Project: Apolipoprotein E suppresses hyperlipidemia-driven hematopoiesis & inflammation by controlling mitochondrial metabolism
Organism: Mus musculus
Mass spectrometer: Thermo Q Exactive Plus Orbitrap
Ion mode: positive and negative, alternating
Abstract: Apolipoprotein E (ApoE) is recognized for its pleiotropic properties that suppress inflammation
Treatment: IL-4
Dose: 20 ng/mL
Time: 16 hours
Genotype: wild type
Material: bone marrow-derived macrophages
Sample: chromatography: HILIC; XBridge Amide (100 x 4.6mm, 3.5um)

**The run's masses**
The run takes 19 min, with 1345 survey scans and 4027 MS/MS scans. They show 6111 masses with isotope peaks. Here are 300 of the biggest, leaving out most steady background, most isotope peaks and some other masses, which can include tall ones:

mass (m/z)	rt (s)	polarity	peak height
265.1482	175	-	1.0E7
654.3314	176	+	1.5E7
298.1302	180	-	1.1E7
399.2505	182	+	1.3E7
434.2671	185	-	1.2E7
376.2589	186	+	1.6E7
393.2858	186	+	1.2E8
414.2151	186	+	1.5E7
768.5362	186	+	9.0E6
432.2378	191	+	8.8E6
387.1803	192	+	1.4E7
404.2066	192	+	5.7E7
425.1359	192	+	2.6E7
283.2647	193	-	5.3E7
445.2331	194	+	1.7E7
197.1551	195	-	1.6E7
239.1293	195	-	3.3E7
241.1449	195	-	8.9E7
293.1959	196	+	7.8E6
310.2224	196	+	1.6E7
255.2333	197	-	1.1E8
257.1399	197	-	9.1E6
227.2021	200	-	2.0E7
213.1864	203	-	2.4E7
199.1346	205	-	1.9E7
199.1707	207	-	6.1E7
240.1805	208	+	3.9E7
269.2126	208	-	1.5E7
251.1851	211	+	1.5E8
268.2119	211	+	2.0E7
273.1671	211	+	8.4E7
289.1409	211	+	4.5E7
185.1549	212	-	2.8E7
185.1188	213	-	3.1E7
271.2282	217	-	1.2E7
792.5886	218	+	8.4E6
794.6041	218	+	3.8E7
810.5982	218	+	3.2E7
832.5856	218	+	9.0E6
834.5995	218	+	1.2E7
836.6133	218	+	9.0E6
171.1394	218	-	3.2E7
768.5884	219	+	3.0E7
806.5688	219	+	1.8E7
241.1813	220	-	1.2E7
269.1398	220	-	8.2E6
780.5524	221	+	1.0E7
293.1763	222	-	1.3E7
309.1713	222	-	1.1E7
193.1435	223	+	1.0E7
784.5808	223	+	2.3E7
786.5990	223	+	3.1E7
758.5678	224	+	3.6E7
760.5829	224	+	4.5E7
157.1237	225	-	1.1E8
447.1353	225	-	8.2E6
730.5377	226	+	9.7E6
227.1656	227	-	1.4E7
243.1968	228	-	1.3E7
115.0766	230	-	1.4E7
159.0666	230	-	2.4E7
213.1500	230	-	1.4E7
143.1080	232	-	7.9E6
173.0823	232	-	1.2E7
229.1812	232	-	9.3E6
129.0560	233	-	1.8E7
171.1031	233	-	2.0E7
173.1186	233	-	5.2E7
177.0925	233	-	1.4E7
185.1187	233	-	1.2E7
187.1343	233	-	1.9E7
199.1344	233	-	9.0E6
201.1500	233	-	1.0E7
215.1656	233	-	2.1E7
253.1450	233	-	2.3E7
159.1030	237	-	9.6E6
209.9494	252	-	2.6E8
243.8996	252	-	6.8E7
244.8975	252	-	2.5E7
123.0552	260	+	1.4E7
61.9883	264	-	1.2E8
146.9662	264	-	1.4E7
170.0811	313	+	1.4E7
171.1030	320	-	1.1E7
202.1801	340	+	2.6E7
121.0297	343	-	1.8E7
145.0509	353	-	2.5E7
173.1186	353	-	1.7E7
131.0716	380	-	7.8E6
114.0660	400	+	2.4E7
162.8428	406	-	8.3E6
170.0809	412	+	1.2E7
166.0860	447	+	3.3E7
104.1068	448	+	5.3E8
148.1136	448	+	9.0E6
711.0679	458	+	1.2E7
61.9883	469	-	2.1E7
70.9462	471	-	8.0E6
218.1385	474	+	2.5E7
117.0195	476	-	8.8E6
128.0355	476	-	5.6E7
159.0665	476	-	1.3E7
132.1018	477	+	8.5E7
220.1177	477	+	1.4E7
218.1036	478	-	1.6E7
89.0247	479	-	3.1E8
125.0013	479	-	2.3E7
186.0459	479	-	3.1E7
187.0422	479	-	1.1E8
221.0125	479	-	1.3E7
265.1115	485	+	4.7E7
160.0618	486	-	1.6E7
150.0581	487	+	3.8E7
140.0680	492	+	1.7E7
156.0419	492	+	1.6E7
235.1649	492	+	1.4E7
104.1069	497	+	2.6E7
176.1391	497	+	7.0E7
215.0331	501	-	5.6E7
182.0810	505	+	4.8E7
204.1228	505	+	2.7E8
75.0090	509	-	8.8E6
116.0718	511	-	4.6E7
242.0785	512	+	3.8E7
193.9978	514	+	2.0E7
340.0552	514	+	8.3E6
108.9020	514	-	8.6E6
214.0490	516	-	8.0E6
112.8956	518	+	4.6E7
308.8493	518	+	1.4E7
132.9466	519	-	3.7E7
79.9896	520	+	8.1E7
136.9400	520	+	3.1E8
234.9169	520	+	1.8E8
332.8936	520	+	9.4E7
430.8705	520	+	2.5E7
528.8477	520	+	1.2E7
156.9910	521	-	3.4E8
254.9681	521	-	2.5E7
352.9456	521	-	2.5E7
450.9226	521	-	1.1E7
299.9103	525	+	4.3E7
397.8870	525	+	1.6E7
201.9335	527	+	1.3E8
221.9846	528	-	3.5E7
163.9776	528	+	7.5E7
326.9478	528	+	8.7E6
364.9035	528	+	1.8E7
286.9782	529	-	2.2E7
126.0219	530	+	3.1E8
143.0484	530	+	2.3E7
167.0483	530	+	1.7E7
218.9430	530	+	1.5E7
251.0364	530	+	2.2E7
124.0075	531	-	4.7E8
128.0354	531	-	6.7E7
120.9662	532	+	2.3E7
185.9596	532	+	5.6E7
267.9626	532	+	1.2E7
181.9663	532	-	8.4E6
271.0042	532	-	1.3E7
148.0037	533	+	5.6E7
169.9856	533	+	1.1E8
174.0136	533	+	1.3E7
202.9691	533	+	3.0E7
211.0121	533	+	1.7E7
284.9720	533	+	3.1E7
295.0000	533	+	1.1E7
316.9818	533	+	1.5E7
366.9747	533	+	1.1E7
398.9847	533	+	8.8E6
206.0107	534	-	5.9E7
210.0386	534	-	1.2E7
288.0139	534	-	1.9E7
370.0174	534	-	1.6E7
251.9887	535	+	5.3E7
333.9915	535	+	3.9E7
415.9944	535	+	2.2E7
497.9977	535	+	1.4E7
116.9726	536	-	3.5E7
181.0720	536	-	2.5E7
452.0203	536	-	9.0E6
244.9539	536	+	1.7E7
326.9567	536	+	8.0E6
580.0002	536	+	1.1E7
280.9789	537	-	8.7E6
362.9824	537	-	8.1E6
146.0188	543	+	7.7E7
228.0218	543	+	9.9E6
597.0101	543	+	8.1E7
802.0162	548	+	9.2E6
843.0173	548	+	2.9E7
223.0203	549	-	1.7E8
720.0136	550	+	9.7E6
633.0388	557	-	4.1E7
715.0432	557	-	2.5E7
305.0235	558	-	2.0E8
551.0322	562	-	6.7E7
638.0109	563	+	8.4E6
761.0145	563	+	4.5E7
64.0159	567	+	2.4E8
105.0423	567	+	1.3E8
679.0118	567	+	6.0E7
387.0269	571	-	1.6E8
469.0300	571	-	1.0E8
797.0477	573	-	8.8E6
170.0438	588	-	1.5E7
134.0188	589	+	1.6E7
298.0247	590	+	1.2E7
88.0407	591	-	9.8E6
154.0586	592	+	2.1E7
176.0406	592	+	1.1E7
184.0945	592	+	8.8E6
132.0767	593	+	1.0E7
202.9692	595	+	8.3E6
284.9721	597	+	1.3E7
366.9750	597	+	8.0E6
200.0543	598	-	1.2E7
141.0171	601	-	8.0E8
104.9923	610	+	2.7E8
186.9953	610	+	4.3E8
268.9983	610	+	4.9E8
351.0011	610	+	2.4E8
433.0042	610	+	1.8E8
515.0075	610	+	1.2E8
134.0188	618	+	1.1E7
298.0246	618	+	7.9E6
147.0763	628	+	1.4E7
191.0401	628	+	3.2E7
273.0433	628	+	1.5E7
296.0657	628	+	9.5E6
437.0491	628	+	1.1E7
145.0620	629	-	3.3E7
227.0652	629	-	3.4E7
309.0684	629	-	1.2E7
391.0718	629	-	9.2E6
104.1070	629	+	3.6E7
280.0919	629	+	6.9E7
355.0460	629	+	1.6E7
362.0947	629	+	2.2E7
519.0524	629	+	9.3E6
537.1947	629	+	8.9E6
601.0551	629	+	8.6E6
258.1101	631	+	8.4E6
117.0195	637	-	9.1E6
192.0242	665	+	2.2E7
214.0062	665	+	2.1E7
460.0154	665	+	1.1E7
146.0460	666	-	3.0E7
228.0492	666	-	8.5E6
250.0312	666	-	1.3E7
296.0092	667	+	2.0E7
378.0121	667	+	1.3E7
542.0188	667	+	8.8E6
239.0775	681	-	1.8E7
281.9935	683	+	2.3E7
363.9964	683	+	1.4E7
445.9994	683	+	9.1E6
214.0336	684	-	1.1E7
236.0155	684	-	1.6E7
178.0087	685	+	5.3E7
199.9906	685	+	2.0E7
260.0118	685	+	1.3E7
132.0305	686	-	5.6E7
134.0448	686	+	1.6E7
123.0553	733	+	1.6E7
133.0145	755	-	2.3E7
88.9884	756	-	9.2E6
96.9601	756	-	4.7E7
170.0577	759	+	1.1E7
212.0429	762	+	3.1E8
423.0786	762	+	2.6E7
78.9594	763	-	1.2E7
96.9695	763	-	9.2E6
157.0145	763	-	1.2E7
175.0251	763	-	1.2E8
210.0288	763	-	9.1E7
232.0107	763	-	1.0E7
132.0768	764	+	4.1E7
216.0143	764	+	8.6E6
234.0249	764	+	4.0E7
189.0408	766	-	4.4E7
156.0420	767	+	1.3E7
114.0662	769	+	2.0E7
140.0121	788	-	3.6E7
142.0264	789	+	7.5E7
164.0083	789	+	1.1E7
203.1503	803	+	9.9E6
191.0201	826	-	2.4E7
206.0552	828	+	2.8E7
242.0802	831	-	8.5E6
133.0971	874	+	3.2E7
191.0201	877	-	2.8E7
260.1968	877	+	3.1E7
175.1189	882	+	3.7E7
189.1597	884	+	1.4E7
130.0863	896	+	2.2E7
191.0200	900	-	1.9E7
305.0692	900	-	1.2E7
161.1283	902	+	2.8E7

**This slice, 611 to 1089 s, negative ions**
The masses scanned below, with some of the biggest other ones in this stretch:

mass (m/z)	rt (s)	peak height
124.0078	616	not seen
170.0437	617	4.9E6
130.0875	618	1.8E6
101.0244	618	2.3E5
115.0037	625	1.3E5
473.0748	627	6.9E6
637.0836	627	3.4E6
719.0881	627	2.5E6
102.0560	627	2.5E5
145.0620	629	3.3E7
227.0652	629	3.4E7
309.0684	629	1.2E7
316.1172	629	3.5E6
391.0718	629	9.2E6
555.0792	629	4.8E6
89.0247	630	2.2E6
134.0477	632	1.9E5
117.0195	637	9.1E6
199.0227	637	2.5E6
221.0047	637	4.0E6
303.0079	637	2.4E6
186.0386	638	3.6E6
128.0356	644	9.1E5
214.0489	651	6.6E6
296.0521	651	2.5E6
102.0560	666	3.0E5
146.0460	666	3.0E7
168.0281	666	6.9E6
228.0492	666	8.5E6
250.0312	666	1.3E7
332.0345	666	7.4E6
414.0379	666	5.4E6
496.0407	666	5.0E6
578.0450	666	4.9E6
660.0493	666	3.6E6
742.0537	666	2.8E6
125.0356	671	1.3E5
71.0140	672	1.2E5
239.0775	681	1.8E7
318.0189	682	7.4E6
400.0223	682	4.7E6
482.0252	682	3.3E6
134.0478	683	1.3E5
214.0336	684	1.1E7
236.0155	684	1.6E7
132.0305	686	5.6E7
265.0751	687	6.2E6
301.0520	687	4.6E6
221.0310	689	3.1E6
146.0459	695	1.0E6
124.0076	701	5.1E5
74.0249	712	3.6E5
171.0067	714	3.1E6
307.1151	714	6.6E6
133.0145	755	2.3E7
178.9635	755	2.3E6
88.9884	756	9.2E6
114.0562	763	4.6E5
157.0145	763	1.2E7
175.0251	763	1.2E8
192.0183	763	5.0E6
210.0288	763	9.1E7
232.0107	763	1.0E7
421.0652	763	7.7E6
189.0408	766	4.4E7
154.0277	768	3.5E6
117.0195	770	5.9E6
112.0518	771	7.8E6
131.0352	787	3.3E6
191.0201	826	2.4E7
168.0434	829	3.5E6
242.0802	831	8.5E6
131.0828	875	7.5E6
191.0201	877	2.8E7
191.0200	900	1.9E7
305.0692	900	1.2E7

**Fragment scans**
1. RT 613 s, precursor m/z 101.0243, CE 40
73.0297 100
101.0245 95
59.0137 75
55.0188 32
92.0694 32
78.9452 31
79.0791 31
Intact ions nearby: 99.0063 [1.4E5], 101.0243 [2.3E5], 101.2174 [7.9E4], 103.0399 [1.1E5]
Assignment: Composition C4H5O3-; not identified further. This scan alone may not settle the call.
Peaks: 101.0245 C4H5O3- (precursor); 73.0297 C3H5O2-; 59.0137 C2H3O2-; 55.0188 C3H3O-

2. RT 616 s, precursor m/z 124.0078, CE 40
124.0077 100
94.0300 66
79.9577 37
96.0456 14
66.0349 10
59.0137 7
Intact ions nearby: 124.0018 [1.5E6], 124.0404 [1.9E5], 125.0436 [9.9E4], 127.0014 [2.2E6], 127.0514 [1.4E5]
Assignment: Composition C2H6NO3S-; not identified further.

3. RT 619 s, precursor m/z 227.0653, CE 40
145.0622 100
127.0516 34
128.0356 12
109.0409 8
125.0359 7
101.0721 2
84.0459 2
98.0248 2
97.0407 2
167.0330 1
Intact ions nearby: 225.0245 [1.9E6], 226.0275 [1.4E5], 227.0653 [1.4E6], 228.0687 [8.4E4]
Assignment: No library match. Formula: undetermined. By mass alone: 128.0356 C5H6NO3-, 127.0516 C5H7N2O2-.

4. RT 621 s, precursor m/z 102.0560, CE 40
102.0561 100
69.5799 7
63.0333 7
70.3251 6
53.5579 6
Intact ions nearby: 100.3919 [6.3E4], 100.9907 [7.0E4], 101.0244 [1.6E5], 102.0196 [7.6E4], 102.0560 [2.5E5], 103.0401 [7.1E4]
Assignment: Composition C4H8NO2-; not identified further. This scan alone may not settle the call.

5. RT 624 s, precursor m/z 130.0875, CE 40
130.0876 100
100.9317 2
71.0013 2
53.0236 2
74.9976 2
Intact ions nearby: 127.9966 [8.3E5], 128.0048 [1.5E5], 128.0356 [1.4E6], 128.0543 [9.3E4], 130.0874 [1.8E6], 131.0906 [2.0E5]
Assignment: Composition C6H12NO2-; not identified further.

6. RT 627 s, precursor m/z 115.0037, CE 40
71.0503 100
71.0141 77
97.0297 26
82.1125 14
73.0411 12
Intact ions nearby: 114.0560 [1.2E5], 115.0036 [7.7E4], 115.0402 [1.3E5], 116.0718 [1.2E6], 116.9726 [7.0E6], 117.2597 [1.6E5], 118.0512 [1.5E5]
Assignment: Ion C4H3O4-, likely [M-H]- of C4H4O4; structure open. The spectrum may be mixed.

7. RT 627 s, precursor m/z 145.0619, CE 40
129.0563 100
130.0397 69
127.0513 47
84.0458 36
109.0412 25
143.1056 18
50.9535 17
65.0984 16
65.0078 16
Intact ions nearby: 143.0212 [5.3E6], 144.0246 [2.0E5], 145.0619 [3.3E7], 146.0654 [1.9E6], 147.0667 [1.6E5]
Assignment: Composition C5H9N2O3-; not identified further.

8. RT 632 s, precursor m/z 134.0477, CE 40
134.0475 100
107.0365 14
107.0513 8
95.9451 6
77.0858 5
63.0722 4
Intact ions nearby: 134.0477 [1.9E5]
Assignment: Composition C5H4N5-; not identified further.

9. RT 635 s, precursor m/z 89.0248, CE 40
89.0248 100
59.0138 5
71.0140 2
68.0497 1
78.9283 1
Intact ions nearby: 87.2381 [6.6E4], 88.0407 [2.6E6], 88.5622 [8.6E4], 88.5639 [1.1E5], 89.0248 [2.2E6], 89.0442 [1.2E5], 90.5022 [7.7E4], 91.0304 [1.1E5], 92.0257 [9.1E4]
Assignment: Ion C3H5O3-, likely [M-H]- of C3H6O3; structure open.
Possible structures for C3H6O3 [M-H]- (probability): Dihydroxyacetone, O=C(CO)CO: 0.34; 3-hydroxypropionic acid, O=C(O)CCO: 0.11; 2-(hydroxymethyl)oxiran-2-ol, OCC1(O)CO1: 0.06; cyclopropane-1,1,2-triol, OC1CC1(O)O: 0.06; not listed: 0.43
Peaks: 89.0248 C3H5O3- (precursor); 71.0140 C3H3O2-; 59.0138 C2H3O2-

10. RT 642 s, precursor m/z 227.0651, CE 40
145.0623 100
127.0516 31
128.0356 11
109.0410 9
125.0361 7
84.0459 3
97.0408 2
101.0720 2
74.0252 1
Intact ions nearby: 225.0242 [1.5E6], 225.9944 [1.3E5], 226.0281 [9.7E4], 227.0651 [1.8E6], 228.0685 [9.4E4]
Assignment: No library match. Formula: undetermined. By mass alone: 128.0356 C5H6NO3-, 127.0516 C5H7N2O2-.

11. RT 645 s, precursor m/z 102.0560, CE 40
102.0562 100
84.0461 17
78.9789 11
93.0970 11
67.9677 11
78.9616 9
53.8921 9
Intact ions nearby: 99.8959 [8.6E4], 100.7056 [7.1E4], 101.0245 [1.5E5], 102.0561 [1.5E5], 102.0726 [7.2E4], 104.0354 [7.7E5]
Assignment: Ion C4H8NO2-, likely [M-H]- of C4H9NO2; structure open.

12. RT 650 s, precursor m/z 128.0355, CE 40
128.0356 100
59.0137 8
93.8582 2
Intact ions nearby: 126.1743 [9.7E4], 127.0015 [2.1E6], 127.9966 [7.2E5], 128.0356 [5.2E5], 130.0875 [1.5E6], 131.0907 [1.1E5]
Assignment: Composition C5H6NO3-; not identified further. This scan alone may not settle the call. The spectrum may be mixed.
Peaks: 128.0356 C5H6NO3- (precursor); 59.0137 C2H3O2-

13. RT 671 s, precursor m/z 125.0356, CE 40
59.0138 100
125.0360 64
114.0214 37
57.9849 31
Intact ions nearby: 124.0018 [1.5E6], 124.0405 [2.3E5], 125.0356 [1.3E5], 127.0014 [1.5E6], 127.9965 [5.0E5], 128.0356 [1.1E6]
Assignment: Ion C5H5N2O2-, likely [M-H]- of C5H6N2O2; structure open.
Possible structures for C5H6N2O2 [M-H]- (probability): 6-methyl-1H-pyrimidine-2,4-dione, Cc1cc(=O)[nH]c(=O)[nH]1: 0.10; not listed: 0.90
Peaks: 125.0360 C5H5N2O2- (precursor); 59.0138 C2H3O2-

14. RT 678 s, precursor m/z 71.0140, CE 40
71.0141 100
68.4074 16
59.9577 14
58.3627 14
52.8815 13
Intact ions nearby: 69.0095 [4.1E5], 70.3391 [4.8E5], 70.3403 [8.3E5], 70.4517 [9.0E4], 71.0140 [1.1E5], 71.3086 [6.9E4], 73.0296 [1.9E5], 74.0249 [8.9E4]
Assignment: Tentative composition C3H3O2-. This scan alone may not settle the call. The spectrum may be mixed.

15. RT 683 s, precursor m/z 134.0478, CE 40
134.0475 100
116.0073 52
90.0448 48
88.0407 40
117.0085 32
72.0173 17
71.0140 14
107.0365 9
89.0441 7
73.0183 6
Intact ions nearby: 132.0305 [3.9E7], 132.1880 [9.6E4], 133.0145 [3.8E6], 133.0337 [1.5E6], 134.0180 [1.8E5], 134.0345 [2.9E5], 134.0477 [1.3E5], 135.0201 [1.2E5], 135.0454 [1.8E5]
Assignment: Composition C5H4N5-; not identified further. This scan alone may not settle the call. The spectrum may be mixed.

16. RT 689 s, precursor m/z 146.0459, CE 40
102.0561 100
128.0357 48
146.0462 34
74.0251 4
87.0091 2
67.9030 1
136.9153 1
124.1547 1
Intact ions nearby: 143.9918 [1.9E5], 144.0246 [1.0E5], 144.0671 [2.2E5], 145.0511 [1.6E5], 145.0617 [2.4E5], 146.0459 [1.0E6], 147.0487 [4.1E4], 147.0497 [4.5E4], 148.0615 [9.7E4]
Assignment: Composition C5H8NO4-; not identified further. Likely class: Carboxylic acids and derivatives. This scan alone may not settle the call.
Peaks: 146.0462 C5H8NO4- (precursor); 128.0357 C5H6NO3-; 102.0561 C4H8NO2-

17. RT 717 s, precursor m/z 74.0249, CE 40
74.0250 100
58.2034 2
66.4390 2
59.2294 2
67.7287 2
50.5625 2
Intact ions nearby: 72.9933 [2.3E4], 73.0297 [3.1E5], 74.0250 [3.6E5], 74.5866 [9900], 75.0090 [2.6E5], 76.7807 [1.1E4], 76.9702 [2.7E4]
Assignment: Composition C2H4NO2-; not identified further. May be an in-source fragment.

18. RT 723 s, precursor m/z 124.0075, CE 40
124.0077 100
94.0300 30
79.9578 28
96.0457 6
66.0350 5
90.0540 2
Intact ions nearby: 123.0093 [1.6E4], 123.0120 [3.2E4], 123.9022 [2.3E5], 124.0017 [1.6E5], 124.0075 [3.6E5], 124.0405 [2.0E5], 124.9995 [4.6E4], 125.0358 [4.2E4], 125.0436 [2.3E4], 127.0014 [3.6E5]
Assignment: Composition C2H6NO3S-; not identified further. The spectrum may be mixed.

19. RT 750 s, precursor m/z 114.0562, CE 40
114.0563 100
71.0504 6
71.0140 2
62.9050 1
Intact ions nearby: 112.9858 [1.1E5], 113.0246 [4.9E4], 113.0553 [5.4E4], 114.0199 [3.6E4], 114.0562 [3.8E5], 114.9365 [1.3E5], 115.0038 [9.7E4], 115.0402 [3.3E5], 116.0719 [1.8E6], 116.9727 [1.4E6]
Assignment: Ion C5H8NO2-, likely [M-H]- of C5H9NO2; structure open.
Peaks: 114.0563 C5H8NO2- (precursor); 71.0504 C4H7O-; 71.0140 C3H3O2-

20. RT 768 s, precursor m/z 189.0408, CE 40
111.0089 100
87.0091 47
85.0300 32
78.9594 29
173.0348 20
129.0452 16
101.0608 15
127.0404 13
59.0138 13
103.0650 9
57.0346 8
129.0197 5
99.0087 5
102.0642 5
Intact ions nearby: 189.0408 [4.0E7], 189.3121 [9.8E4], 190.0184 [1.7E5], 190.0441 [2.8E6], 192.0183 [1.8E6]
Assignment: [M-H]- of C7H10O6; best candidate, uncertain: 2-hydroxy-2-(2-hydroxyprop-2-enyl)butanedioic acid, C=C(O)CC(O)(CC(=O)O)C(=O)O.
Possible structures for C7H10O6 [M-H]- (probability): 2-hydroxy-2-(2-hydroxyprop-2-enyl)butanedioic acid, C=C(O)CC(O)(CC(=O)O)C(=O)O: 0.70; not listed: 0.30
Peaks: 129.0197 C5H5O4-; 127.0404 C6H7O3-; 111.0089 C5H3O3-; 101.0608 C5H9O2-; 99.0087 C4H3O3-; 87.0091 C3H3O3-; 85.0300 C4H5O2-; 59.0138 C2H3O2-; 57.0346 C3H5O-

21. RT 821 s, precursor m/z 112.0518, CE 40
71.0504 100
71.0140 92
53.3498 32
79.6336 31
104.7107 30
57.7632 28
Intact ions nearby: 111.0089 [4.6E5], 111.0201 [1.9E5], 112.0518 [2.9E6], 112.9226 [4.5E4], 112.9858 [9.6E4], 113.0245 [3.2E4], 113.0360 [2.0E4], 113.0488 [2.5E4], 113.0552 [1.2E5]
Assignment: Tentative composition C4H6N3O-. Much of the strong signal is not assigned to this ion.

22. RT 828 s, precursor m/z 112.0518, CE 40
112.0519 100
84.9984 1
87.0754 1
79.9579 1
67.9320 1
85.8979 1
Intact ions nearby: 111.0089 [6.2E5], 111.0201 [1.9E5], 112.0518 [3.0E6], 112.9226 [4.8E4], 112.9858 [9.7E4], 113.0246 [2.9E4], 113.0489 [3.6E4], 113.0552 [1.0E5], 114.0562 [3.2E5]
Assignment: Tentative composition C4H6N3O-.

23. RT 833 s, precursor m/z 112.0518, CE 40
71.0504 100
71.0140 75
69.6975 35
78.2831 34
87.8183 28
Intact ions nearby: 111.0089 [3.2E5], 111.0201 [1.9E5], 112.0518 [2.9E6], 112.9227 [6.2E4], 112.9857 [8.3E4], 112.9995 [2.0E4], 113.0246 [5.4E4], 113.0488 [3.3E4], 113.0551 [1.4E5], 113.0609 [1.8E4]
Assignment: Composition C4H6N3O-; not identified further. This scan alone may not settle the call. Much of the strong signal is not assigned to this ion.

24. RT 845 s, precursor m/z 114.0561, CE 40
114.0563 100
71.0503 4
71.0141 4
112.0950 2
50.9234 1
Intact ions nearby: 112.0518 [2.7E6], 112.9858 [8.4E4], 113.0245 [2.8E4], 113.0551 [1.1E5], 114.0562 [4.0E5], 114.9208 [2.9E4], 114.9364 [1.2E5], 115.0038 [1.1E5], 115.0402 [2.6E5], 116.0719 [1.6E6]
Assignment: Ion C5H8NO2-, likely [M-H]- of C5H9NO2; structure open.
Peaks: 114.0563 C5H8NO2- (precursor); 71.0503 C4H7O-; 71.0141 C3H3O2-

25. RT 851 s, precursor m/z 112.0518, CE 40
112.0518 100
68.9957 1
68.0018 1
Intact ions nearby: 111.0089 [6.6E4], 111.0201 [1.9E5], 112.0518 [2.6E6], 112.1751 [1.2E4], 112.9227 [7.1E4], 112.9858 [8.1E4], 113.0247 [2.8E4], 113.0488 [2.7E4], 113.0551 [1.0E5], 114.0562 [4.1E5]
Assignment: Ion C4H6N3O-, likely [M-H]- of C4H7N3O; structure open.

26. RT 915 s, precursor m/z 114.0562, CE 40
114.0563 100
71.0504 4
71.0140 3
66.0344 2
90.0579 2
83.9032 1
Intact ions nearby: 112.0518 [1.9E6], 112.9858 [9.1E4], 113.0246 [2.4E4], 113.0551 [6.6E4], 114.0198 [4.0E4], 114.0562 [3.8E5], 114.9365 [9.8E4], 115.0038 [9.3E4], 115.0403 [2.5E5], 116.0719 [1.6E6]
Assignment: Ion C5H8NO2-, likely [M-H]- of C5H9NO2; structure open.
Possible structures for C5H9NO2 [M-H]- (probability): 2-hydroxy-3-methylbut-3-enamide, C=C(C)C(O)C(N)=O: 0.24; not listed: 0.76
Peaks: 114.0563 C5H8NO2- (precursor); 71.0504 C4H7O-; 71.0140 C3H3O2-; 66.0344 C4H4N-

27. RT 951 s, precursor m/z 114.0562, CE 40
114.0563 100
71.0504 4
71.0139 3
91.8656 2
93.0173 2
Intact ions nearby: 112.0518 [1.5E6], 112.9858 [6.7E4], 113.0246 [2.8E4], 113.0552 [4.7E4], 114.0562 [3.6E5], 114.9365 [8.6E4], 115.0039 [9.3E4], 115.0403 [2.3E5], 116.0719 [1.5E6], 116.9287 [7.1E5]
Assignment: Ion C5H8NO2-, likely [M-H]- of C5H9NO2; structure open.
Peaks: 114.0563 C5H8NO2- (precursor); 71.0504 C4H7O-; 71.0139 C3H3O2-

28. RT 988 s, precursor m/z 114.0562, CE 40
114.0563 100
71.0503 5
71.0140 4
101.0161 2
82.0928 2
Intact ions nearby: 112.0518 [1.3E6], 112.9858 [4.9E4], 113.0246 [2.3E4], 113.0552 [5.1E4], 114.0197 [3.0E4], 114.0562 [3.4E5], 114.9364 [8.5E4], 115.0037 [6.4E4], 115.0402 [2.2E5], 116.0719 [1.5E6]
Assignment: Ion C5H8NO2-, likely [M-H]- of C5H9NO2; structure open.
Peaks: 114.0563 C5H8NO2- (precursor); 71.0503 C4H7O-; 71.0140 C3H3O2-

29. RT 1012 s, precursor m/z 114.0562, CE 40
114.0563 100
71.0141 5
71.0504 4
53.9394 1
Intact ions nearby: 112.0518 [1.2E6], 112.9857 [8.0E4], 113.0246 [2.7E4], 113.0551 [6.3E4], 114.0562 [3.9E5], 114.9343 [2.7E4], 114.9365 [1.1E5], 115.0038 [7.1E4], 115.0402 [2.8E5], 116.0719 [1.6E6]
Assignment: Ion C5H8NO2-, likely [M-H]- of C5H9NO2; structure open.
Peaks: 114.0563 C5H8NO2- (precursor); 71.0504 C4H7O-; 71.0141 C3H3O2-

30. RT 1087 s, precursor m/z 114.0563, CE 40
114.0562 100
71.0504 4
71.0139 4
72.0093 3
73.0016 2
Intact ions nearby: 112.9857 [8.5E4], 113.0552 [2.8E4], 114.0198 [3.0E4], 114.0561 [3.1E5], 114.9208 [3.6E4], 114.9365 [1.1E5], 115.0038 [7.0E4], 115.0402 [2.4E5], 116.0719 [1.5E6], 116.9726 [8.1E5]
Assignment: Ion C5H8NO2-, likely [M-H]- of C5H9NO2; structure open.
Peaks: 114.0562 C5H8NO2- (precursor); 72.0093 C2H2NO2-; 71.0504 C4H7O-; 71.0139 C3H3O2-

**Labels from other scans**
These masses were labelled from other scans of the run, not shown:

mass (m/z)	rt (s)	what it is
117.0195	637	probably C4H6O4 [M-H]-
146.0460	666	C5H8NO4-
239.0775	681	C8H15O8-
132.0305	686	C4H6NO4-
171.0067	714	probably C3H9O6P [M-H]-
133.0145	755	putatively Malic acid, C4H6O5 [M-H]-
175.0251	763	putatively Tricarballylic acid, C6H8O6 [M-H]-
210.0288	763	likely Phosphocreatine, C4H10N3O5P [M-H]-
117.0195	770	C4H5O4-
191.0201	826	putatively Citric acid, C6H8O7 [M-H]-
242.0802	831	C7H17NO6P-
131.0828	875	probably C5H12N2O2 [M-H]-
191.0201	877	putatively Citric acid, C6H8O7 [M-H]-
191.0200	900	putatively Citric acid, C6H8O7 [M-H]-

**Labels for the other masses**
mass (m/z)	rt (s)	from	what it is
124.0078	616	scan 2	probably C2H6NO3S- (not in the survey scan, so doubtful)
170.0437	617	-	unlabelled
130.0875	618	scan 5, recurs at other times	probably C6H12NO2- (perhaps background, or a peak's tail)
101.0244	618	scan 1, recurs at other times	probably C4H5O3- (perhaps background, or a peak's tail)
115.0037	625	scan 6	probably C4H4O4 [M-H]- (the spectrum may be mixed)
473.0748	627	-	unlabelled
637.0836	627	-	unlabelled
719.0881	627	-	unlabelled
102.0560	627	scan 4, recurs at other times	probably C4H8NO2- (perhaps background, or a peak's tail)
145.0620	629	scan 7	probably C5H9N2O3-
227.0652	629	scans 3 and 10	unlabelled
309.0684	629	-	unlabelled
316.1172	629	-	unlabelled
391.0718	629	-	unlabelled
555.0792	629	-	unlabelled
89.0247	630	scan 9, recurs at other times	probably C3H6O3 [M-H]- (perhaps background, or a peak's tail)
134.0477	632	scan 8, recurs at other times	probably C5H4N5- (perhaps background, or a peak's tail)
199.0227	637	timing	probably [M-H+CH3COONa]- of the molecule that gives 117.0195 (C4H6O4)
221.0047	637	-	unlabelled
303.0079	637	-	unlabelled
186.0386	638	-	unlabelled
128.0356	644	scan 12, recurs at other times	probably C5H6NO3- (the spectrum may be mixed) (perhaps background, or a peak's tail)
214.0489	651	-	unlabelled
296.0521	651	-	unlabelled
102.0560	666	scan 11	probably C4H9NO2 [M-H]-
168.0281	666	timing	probably [M+Na-2H]- of the molecule that gives 146.0460 (C5H9NO4)
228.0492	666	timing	probably [M-H+CH3COONa]- of the molecule that gives 146.0460 (C5H9NO4)
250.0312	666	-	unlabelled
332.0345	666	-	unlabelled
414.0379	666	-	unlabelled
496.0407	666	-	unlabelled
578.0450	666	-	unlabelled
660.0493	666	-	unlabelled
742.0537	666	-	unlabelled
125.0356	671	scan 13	probably C5H6N2O2 [M-H]-
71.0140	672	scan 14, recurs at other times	tentatively C3H3O2- (the spectrum may be mixed) (perhaps background, or a peak's tail)
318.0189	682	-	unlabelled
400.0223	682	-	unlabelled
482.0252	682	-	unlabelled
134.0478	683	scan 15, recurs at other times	probably C5H4N5- (the spectrum may be mixed) (perhaps background, or a peak's tail)
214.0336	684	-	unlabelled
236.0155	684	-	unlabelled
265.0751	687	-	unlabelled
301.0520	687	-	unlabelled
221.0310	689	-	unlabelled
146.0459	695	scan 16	probably C5H8NO4-
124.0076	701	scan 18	probably C2H6NO3S- (the spectrum may be mixed)
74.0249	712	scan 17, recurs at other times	probably C2H4NO2- (perhaps background, or a peak's tail)
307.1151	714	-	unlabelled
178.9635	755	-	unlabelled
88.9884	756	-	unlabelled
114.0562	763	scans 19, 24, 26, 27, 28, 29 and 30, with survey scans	probably an isotope peak of 112.0518, and not the ion that its scan alone suggests
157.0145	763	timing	probably [M-H-H2O]- of the molecule that gives 175.0251 (putatively Tricarballylic acid)
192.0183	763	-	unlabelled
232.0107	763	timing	probably [M+Na-2H]- of the molecule that gives 210.0288 (likely Phosphocreatine)
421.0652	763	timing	probably [2M-H]- of the molecule that gives 210.0288 (likely Phosphocreatine)
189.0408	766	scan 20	tentatively 2-hydroxy-2-(2-hydroxyprop-2-enyl)butanedioic acid, C7H10O6 [M-H]-
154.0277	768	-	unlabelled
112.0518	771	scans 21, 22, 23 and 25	probably C4H7N3O [M-H]-
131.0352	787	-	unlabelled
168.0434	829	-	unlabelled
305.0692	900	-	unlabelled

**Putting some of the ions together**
- At 637 s, 2 masses probably come from one molecule, C4H6O4: 117.0195 [M-H]- and 199.0227 [M-H+CH3COONa]-.
- At 666 s, 3 masses probably come from one molecule, C5H9NO4: 146.0460 [M-H]-, 168.0281 [M+Na-2H]- and 228.0492 [M-H+CH3COONa]-.
- At 763 s, 2 masses probably come from one molecule, putatively Tricarballylic acid (C6H8O6): 175.0251 [M-H]- and 157.0145 [M-H-H2O]-.
- At 763 s, 3 masses probably come from one molecule, likely Phosphocreatine (C4H10N3O5P): 210.0288 [M-H]-, 232.0107 [M+Na-2H]- and 421.0652 [2M-H]-.